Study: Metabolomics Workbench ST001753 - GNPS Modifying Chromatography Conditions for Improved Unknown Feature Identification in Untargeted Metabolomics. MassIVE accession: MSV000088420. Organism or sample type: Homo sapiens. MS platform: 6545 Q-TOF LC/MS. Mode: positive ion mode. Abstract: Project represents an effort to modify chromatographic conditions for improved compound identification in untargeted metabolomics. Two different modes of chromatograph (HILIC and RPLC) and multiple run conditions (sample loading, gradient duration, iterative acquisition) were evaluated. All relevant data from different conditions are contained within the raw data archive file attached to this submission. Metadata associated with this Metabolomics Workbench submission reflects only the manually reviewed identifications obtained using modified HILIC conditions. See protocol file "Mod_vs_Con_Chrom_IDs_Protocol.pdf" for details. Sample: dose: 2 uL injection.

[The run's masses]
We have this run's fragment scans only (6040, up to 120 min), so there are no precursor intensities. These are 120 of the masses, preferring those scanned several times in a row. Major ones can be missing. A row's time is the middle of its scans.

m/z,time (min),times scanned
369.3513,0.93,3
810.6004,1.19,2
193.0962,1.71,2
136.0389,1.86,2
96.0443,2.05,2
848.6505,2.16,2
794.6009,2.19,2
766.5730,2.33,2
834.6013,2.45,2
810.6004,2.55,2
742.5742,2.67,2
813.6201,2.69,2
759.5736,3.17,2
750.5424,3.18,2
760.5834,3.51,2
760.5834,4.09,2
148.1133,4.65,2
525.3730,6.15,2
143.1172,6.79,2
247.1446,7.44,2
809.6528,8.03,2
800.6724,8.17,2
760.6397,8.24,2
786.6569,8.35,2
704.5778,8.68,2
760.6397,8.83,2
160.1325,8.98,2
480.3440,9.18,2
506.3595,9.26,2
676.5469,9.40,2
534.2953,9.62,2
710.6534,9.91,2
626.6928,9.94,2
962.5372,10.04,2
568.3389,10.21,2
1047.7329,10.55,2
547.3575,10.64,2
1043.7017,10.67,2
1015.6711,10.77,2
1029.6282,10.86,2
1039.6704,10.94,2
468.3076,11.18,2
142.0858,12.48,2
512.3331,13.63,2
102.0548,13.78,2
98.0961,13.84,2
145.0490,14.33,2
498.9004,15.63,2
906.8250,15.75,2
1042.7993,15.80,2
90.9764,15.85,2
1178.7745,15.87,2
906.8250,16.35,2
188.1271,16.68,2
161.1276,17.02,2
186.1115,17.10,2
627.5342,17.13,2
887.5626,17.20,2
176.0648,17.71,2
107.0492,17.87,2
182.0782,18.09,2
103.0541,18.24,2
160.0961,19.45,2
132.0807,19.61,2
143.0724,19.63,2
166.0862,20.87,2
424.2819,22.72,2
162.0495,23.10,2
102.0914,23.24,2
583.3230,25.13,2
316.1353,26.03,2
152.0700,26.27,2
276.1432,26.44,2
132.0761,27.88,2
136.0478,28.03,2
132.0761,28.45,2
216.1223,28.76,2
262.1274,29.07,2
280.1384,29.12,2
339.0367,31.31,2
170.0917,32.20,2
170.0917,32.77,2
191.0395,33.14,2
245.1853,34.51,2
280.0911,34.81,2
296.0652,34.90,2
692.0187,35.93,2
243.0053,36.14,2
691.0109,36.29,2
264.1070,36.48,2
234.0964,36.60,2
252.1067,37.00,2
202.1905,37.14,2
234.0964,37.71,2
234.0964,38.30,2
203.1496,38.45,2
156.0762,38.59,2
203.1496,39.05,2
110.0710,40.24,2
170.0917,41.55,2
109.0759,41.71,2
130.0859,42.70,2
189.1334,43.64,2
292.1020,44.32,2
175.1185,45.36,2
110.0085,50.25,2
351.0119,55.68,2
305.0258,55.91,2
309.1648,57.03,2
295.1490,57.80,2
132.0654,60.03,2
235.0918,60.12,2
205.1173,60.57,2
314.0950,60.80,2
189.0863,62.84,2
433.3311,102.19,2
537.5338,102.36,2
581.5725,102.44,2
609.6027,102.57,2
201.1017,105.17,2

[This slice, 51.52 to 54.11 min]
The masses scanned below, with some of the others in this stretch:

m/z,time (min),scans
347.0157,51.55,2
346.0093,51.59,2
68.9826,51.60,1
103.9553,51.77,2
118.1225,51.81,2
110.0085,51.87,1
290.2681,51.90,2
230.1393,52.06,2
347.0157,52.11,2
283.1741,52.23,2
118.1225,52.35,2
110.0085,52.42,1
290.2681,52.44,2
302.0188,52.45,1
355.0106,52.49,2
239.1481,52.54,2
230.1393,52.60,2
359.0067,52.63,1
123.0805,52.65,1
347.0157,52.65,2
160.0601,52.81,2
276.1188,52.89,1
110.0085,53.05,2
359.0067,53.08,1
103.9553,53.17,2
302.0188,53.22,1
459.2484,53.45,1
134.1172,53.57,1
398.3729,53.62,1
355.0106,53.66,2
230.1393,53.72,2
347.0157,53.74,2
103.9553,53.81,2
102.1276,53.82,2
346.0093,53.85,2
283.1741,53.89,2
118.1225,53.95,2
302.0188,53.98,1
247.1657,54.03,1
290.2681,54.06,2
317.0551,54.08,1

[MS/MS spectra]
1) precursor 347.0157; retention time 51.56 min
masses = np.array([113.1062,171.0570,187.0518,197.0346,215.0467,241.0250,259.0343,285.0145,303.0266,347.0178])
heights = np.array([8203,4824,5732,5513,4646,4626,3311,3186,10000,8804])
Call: Neutral losses: CO2 to 303.0266. By mass alone: 113.1062 C6H13N2+.

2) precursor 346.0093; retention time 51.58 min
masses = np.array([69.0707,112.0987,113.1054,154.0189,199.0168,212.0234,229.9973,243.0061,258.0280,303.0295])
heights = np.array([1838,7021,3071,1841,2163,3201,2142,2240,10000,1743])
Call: By mass alone: 69.0707 C5H9+.

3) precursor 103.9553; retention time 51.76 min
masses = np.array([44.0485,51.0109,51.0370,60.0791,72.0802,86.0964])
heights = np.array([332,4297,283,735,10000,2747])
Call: No confident match or formula.

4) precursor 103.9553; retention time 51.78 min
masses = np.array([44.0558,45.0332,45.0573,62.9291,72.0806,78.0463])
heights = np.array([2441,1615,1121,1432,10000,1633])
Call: No annotation.

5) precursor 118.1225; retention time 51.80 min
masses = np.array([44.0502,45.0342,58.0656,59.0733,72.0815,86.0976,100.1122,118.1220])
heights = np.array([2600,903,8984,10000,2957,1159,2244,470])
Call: [M+H]+ of C6H15NO, probably N,N-Diethylethanolamine, CCN(CC)CCO.
Ranked candidates for C6H15NO [M+H]+:
N,N-Diethylethanolamine, CCN(CC)CCO 80%
not listed 20%
Assigned peaks:
m/z 44.0502 C2H6N+ (loss of C4H10O)
m/z 45.0342 C2H5O+ (loss of C4H11N)
m/z 58.0656 C3H8N+ (loss of C3H8O)
m/z 72.0815 C4H10N+ (loss of C2H6O)
m/z 100.1122 C6H14N+ (loss of H2O)
m/z 118.1220 C6H16NO+ precursor

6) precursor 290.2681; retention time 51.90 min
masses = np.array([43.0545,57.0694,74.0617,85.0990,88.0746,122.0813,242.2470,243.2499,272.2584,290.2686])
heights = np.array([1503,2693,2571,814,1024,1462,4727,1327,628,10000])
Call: Ion C16H36NO3+, likely [M+H]+ of C16H35NO3; structure open.
Ranked candidates for C16H35NO3 [M+H]+:
N,N-bis(2-hydroxyethyl)dodecan-1-amine oxide, CCCCCCCCCCCC[N+]([O-])(CCO)CCO 38%
not listed 62%
Assigned peaks:
m/z 43.0545 C3H7+
m/z 57.0694 C4H9+
m/z 88.0746 C4H10NO+
m/z 122.0813 C4H12NO3+ (loss of C12H24)
m/z 242.2470 C15H32NO+ (loss of CH4O2)
m/z 272.2584 C16H34NO2+ (loss of H2O)
m/z 290.2686 C16H36NO3+ precursor

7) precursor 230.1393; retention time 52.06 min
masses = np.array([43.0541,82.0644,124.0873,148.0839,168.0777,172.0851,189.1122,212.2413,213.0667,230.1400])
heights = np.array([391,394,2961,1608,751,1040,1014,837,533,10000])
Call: Composition C12H16N5+; not identified further. This scan alone may not settle the call.

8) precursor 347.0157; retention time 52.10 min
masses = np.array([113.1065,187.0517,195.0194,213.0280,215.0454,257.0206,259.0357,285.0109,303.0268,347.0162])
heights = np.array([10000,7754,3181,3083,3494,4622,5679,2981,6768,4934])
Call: Neutral losses: CO2 to 303.0268. By mass alone: 113.1065 C6H13N2+.

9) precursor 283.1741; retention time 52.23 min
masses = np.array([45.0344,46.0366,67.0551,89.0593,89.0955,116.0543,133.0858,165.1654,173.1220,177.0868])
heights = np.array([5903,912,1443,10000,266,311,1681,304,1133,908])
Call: Tentatively Hexaethylene glycol, OCCOCCOCCOCCOCCOCCO (C12H26O7, [M+H]+).
Ranked candidates for C12H26O7 [M+H]+:
Hexaethylene glycol, OCCOCCOCCOCCOCCOCCO 67%
not listed 33%
Assigned peaks:
m/z 45.0344 C2H5O+
m/z 67.0551 C5H7+
m/z 89.0593 C4H9O2+ (loss of C8H18O5)
m/z 133.0858 C6H13O3+ (loss of C6H14O4)

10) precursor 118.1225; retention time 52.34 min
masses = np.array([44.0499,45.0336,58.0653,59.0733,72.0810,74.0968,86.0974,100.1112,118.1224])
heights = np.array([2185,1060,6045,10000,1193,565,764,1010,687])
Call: [M+H]+ of C6H15NO, probably N,N-Diethylethanolamine, CCN(CC)CCO.
Ranked candidates for C6H15NO [M+H]+:
N,N-Diethylethanolamine, CCN(CC)CCO 80%
not listed 20%
Assigned peaks:
m/z 44.0499 C2H6N+ (loss of C4H10O)
m/z 45.0336 C2H5O+ (loss of C4H11N)
m/z 58.0653 C3H8N+ (loss of C3H8O)
m/z 72.0810 C4H10N+ (loss of C2H6O)
m/z 74.0968 C4H12N+ (loss of C2H4O)
m/z 100.1112 C6H14N+ (loss of H2O)
m/z 118.1224 C6H16NO+ precursor

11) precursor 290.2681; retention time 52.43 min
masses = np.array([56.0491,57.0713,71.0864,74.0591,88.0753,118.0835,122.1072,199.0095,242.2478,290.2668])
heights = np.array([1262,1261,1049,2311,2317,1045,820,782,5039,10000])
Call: [M+H]+ of C16H35NO3; a weak lead is N,N-bis(2-hydroxyethyl)dodecan-1-amine oxide, CCCCCCCCCCCC[N+]([O-])(CCO)CCO or something close to it. This scan alone may not settle the call.
Assigned peaks:
m/z 56.0491 C3H6N+
m/z 71.0864 C5H11+
m/z 74.0591 C3H8NO+
m/z 88.0753 C4H10NO+
m/z 242.2478 C15H32NO+ (loss of CH4O2)
m/z 290.2668 C16H36NO3+ precursor

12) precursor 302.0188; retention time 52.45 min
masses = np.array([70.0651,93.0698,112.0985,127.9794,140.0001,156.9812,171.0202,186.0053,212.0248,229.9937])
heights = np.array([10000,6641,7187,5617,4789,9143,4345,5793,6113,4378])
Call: By mass alone: 93.0698 C7H9+, 70.0651 C4H8N+. Often a marker: 70.0651 (proline immonium); isomers are possible.

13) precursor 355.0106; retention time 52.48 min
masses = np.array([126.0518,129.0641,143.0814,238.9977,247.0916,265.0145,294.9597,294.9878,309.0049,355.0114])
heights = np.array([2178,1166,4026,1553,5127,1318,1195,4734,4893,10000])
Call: Neutral losses: CH2O2 to 309.0049.

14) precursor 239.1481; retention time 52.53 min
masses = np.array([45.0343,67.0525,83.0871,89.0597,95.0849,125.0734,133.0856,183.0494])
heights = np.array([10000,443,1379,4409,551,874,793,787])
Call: [M+H]+ of C10H22O6; probably pentaethylene glycol, OCCOCCOCCOCCOCCO or a near isomer.
Ranked candidates for C10H22O6 [M+H]+:
pentaethylene glycol, OCCOCCOCCOCCOCCO 37%
not listed 63%
Assigned peaks:
m/z 45.0343 C2H5O+ (loss of C8H18O5)
m/z 89.0597 C4H9O2+ (loss of C6H14O4)
m/z 95.0849 C7H11+
m/z 133.0856 C6H13O3+ (loss of C4H10O3)

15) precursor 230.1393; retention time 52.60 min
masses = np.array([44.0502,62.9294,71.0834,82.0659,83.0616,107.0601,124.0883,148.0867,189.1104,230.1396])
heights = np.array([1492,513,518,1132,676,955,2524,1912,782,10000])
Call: Composition C12H16N5+; not identified further. This scan alone may not settle the call.
Assigned peaks:
m/z 44.0502 C2H6N+ (loss of C10H10N4)
m/z 82.0659 C5H8N+ (loss of C7H8N4)
m/z 107.0601 C6H7N2+ (loss of C6H9N3)
m/z 148.0867 C8H10N3+ (loss of C4H6N2)
m/z 230.1396 C12H16N5+ precursor

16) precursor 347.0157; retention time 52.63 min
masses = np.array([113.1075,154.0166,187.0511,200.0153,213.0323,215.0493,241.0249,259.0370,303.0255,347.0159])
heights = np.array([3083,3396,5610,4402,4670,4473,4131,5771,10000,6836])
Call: Neutral losses: CO2 to 303.0255. By mass alone: 113.1075 C6H13N2+.

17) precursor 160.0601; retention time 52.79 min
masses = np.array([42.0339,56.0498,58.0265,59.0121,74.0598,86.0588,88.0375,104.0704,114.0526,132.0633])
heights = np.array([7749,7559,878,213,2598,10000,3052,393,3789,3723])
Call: Ion formula probably C6H10NO4+. This scan alone may not settle the call.

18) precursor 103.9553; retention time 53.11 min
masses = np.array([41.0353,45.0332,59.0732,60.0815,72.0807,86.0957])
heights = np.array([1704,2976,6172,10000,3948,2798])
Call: No annotation.

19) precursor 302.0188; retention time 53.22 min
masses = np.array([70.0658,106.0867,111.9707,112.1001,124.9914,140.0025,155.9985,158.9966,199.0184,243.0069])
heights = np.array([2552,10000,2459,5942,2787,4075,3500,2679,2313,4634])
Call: By mass alone: 70.0658 C4H8N+. Often a marker: 70.0658 (proline immonium); isomers are possible.

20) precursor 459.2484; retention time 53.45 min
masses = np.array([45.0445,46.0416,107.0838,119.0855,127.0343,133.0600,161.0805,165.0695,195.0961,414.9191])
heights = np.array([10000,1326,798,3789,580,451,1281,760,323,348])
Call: By mass alone: 119.0855 C9H11+. Candidate ion formulas, none certain: C25H35N2O6+, score 0.30.

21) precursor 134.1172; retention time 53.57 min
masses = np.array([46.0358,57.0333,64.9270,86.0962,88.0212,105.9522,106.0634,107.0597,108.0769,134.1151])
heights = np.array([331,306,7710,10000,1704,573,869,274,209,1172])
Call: Ion formula probably C6H16NO2+. The call may need more than this one scan.
Assigned peaks:
m/z 86.0962 C5H12N+ (loss of CH4O2)

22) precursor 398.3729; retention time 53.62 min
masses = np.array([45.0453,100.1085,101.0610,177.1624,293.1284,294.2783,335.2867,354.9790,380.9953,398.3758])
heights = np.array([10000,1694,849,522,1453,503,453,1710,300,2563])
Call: Candidate ion formulas, none certain: C23H48N3O2+, score 0.21.

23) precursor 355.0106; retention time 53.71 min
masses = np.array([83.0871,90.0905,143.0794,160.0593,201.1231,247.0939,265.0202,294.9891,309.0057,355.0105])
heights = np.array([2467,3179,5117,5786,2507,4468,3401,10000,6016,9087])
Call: Neutral losses: CH2O2 to 309.0057, C2H4O2 to 294.9891. By mass alone: 90.0905 C4H12NO+.

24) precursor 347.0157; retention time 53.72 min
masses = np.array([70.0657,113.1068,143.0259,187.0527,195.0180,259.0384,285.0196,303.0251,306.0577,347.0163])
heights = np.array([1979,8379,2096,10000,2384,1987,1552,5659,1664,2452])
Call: Neutral losses: CO2 to 303.0251. By mass alone: 113.1068 C6H13N2+, 70.0657 C4H8N+. Often a marker: 70.0657 (proline immonium); isomers are possible.

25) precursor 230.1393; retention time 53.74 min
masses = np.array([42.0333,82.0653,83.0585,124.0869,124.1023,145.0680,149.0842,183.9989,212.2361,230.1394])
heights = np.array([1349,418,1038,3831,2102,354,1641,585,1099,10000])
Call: Composition C12H16N5+; not identified further. This scan alone may not settle the call.

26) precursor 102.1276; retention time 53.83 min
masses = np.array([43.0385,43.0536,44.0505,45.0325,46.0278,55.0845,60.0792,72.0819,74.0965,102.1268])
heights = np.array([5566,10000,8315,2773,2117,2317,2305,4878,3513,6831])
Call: Composition C6H16N+; not identified further. This scan alone may not settle the call.

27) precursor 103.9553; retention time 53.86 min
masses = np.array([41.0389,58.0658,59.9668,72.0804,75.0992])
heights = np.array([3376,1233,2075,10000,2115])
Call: Neutral losses: CO2 to 59.9668.

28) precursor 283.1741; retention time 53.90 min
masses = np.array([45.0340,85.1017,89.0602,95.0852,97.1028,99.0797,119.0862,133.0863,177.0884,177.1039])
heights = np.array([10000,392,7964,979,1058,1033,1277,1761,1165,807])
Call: Tentatively Hexaethylene glycol, OCCOCCOCCOCCOCCOCCO (C12H26O7, [M+H]+).
Ranked candidates for C12H26O7 [M+H]+:
Hexaethylene glycol, OCCOCCOCCOCCOCCOCCO 68%
not listed 32%
Assigned peaks:
m/z 45.0340 C2H5O+
m/z 89.0602 C4H9O2+ (loss of C8H18O5)
m/z 95.0852 C7H11+
m/z 99.0797 C6H11O+
m/z 119.0862 C9H11+
m/z 133.0863 C6H13O3+ (loss of C6H14O4)

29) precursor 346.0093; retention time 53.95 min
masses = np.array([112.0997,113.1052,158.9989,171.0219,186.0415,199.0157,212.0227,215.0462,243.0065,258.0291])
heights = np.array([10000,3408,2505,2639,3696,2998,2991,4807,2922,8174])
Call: Unknown.

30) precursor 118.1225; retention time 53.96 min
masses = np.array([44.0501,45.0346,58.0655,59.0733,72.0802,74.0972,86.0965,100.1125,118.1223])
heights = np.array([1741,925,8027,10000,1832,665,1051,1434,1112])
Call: [M+H]+ of C6H15NO, probably N,N-Diethylethanolamine, CCN(CC)CCO.
Ranked candidates for C6H15NO [M+H]+:
N,N-Diethylethanolamine, CCN(CC)CCO 80%
not listed 20%
Assigned peaks:
m/z 44.0501 C2H6N+ (loss of C4H10O)
m/z 58.0655 C3H8N+ (loss of C3H8O)
m/z 72.0802 C4H10N+ (loss of C2H6O)
m/z 74.0972 C4H12N+ (loss of C2H4O)
m/z 86.0965 C5H12N+ (loss of CH4O)
m/z 100.1125 C6H14N+ (loss of H2O)
m/z 118.1223 C6H16NO+ precursor

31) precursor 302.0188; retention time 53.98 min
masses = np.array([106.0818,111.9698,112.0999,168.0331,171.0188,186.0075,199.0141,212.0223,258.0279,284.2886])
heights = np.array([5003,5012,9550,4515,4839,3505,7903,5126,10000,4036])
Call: Neutral losses: CO2 to 258.0279.

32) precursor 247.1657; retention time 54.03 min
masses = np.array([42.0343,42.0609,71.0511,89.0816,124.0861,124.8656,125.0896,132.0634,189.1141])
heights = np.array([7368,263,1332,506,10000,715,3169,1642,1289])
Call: Ion formula probably C12H19N6+. Another ion of the same compound would help confirm this.
Assigned peaks:
m/z 42.0343 C2H4N+
m/z 124.0861 C6H10N3+ (loss of C6H9N3)
m/z 189.1141 C10H13N4+ (loss of C2H6N2)

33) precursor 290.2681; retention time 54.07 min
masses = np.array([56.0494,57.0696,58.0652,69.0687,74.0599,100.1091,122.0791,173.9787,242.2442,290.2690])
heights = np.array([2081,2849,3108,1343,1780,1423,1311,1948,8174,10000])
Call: Ion C16H36NO3+, likely [M+H]+ of C16H35NO3; structure open.

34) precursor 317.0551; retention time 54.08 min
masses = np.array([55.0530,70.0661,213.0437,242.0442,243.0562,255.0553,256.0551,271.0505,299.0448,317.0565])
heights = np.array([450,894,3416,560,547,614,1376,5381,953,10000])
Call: Neutral losses: H2O to 299.0448, CH2O2 to 271.0505, C2H2O3 to 243.0562. Candidate ion formulas, none certain: C15H10FN2O5+, score 0.58; C10H13N4O6S+, score 0.28; C13H14N2NaO4S+, score 0.08. Top candidate: [M+H]+ of C15H9FN2O5. Under C15H10FN2O5+: assigned product ions: 299.0448 C15H8FN2O4+, 271.0505 C14H8FN2O3+, 255.0553 C14H8FN2O2+, 243.0562 C13H8FN2O2+.

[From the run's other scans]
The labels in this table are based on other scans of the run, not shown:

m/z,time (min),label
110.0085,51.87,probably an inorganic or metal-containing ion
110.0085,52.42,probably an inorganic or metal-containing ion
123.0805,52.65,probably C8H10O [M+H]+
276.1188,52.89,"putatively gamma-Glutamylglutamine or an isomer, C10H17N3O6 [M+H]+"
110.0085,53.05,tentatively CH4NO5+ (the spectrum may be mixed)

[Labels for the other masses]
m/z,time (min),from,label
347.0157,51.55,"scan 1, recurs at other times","unknown (perhaps background, or a peak's tail)"
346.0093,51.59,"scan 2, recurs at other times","unknown (perhaps background, or a peak's tail)"
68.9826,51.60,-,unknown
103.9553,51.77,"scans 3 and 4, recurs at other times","unknown (perhaps background, or a peak's tail)"
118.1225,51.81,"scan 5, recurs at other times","likely N,N-Diethylethanolamine, C6H15NO [M+H]+, usually a lab contaminant (perhaps background, or a peak's tail)"
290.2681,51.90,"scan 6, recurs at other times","probably C16H35NO3 [M+H]+ (perhaps background, or a peak's tail)"
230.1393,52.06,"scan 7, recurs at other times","probably C12H16N5+ (perhaps background, or a peak's tail)"
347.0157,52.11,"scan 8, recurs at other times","unknown (perhaps background, or a peak's tail)"
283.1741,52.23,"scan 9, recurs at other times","tentatively Hexaethylene glycol, C12H26O7 [M+H]+, usually a lab contaminant (perhaps background, or a peak's tail)"
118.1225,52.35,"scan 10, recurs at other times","likely N,N-Diethylethanolamine, C6H15NO [M+H]+, usually a lab contaminant (perhaps background, or a peak's tail)"
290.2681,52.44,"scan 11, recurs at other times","tentatively N,N-bis(2-hydroxyethyl)dodecan-1-amine oxide or an isomer, C16H35NO3 [M+H]+, usually a lab contaminant (perhaps background, or a peak's tail)"
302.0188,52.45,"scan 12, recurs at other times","unknown (perhaps background, or a peak's tail)"
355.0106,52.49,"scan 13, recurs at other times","unknown (perhaps background, or a peak's tail)"
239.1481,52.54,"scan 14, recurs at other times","likely pentaethylene glycol or an isomer, C10H22O6 [M+H]+, usually a lab contaminant (perhaps background, or a peak's tail)"
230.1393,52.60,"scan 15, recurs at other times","probably C12H16N5+ (perhaps background, or a peak's tail)"
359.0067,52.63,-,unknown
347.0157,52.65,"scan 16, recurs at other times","unknown (perhaps background, or a peak's tail)"
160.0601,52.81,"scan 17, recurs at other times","tentatively C6H10NO4+ (perhaps background, or a peak's tail)"
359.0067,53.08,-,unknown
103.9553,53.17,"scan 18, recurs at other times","unknown (perhaps background, or a peak's tail)"
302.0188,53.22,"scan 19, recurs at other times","unknown (perhaps background, or a peak's tail)"
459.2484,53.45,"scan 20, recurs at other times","unknown (perhaps background, or a peak's tail)"
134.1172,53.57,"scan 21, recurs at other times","tentatively C6H16NO2+ (perhaps background, or a peak's tail)"
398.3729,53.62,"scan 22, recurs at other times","unknown (perhaps background, or a peak's tail)"
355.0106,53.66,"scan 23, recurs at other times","unknown (perhaps background, or a peak's tail)"
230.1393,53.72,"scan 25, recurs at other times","probably C12H16N5+ (perhaps background, or a peak's tail)"
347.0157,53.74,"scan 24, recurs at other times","unknown (perhaps background, or a peak's tail)"
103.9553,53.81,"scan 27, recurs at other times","unknown (perhaps background, or a peak's tail)"
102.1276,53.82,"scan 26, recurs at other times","probably C6H16N+ (perhaps background, or a peak's tail)"
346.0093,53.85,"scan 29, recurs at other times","unknown (perhaps background, or a peak's tail)"
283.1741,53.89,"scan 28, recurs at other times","tentatively Hexaethylene glycol, C12H26O7 [M+H]+, usually a lab contaminant (perhaps background, or a peak's tail)"
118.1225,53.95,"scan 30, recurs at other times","likely N,N-Diethylethanolamine, C6H15NO [M+H]+, usually a lab contaminant (perhaps background, or a peak's tail)"
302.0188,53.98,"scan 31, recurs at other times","unknown (perhaps background, or a peak's tail)"
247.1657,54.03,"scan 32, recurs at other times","tentatively C12H19N6+ (perhaps background, or a peak's tail)"
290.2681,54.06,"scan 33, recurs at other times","probably C16H35NO3 [M+H]+ (perhaps background, or a peak's tail)"
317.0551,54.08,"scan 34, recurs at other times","unknown (perhaps background, or a peak's tail)"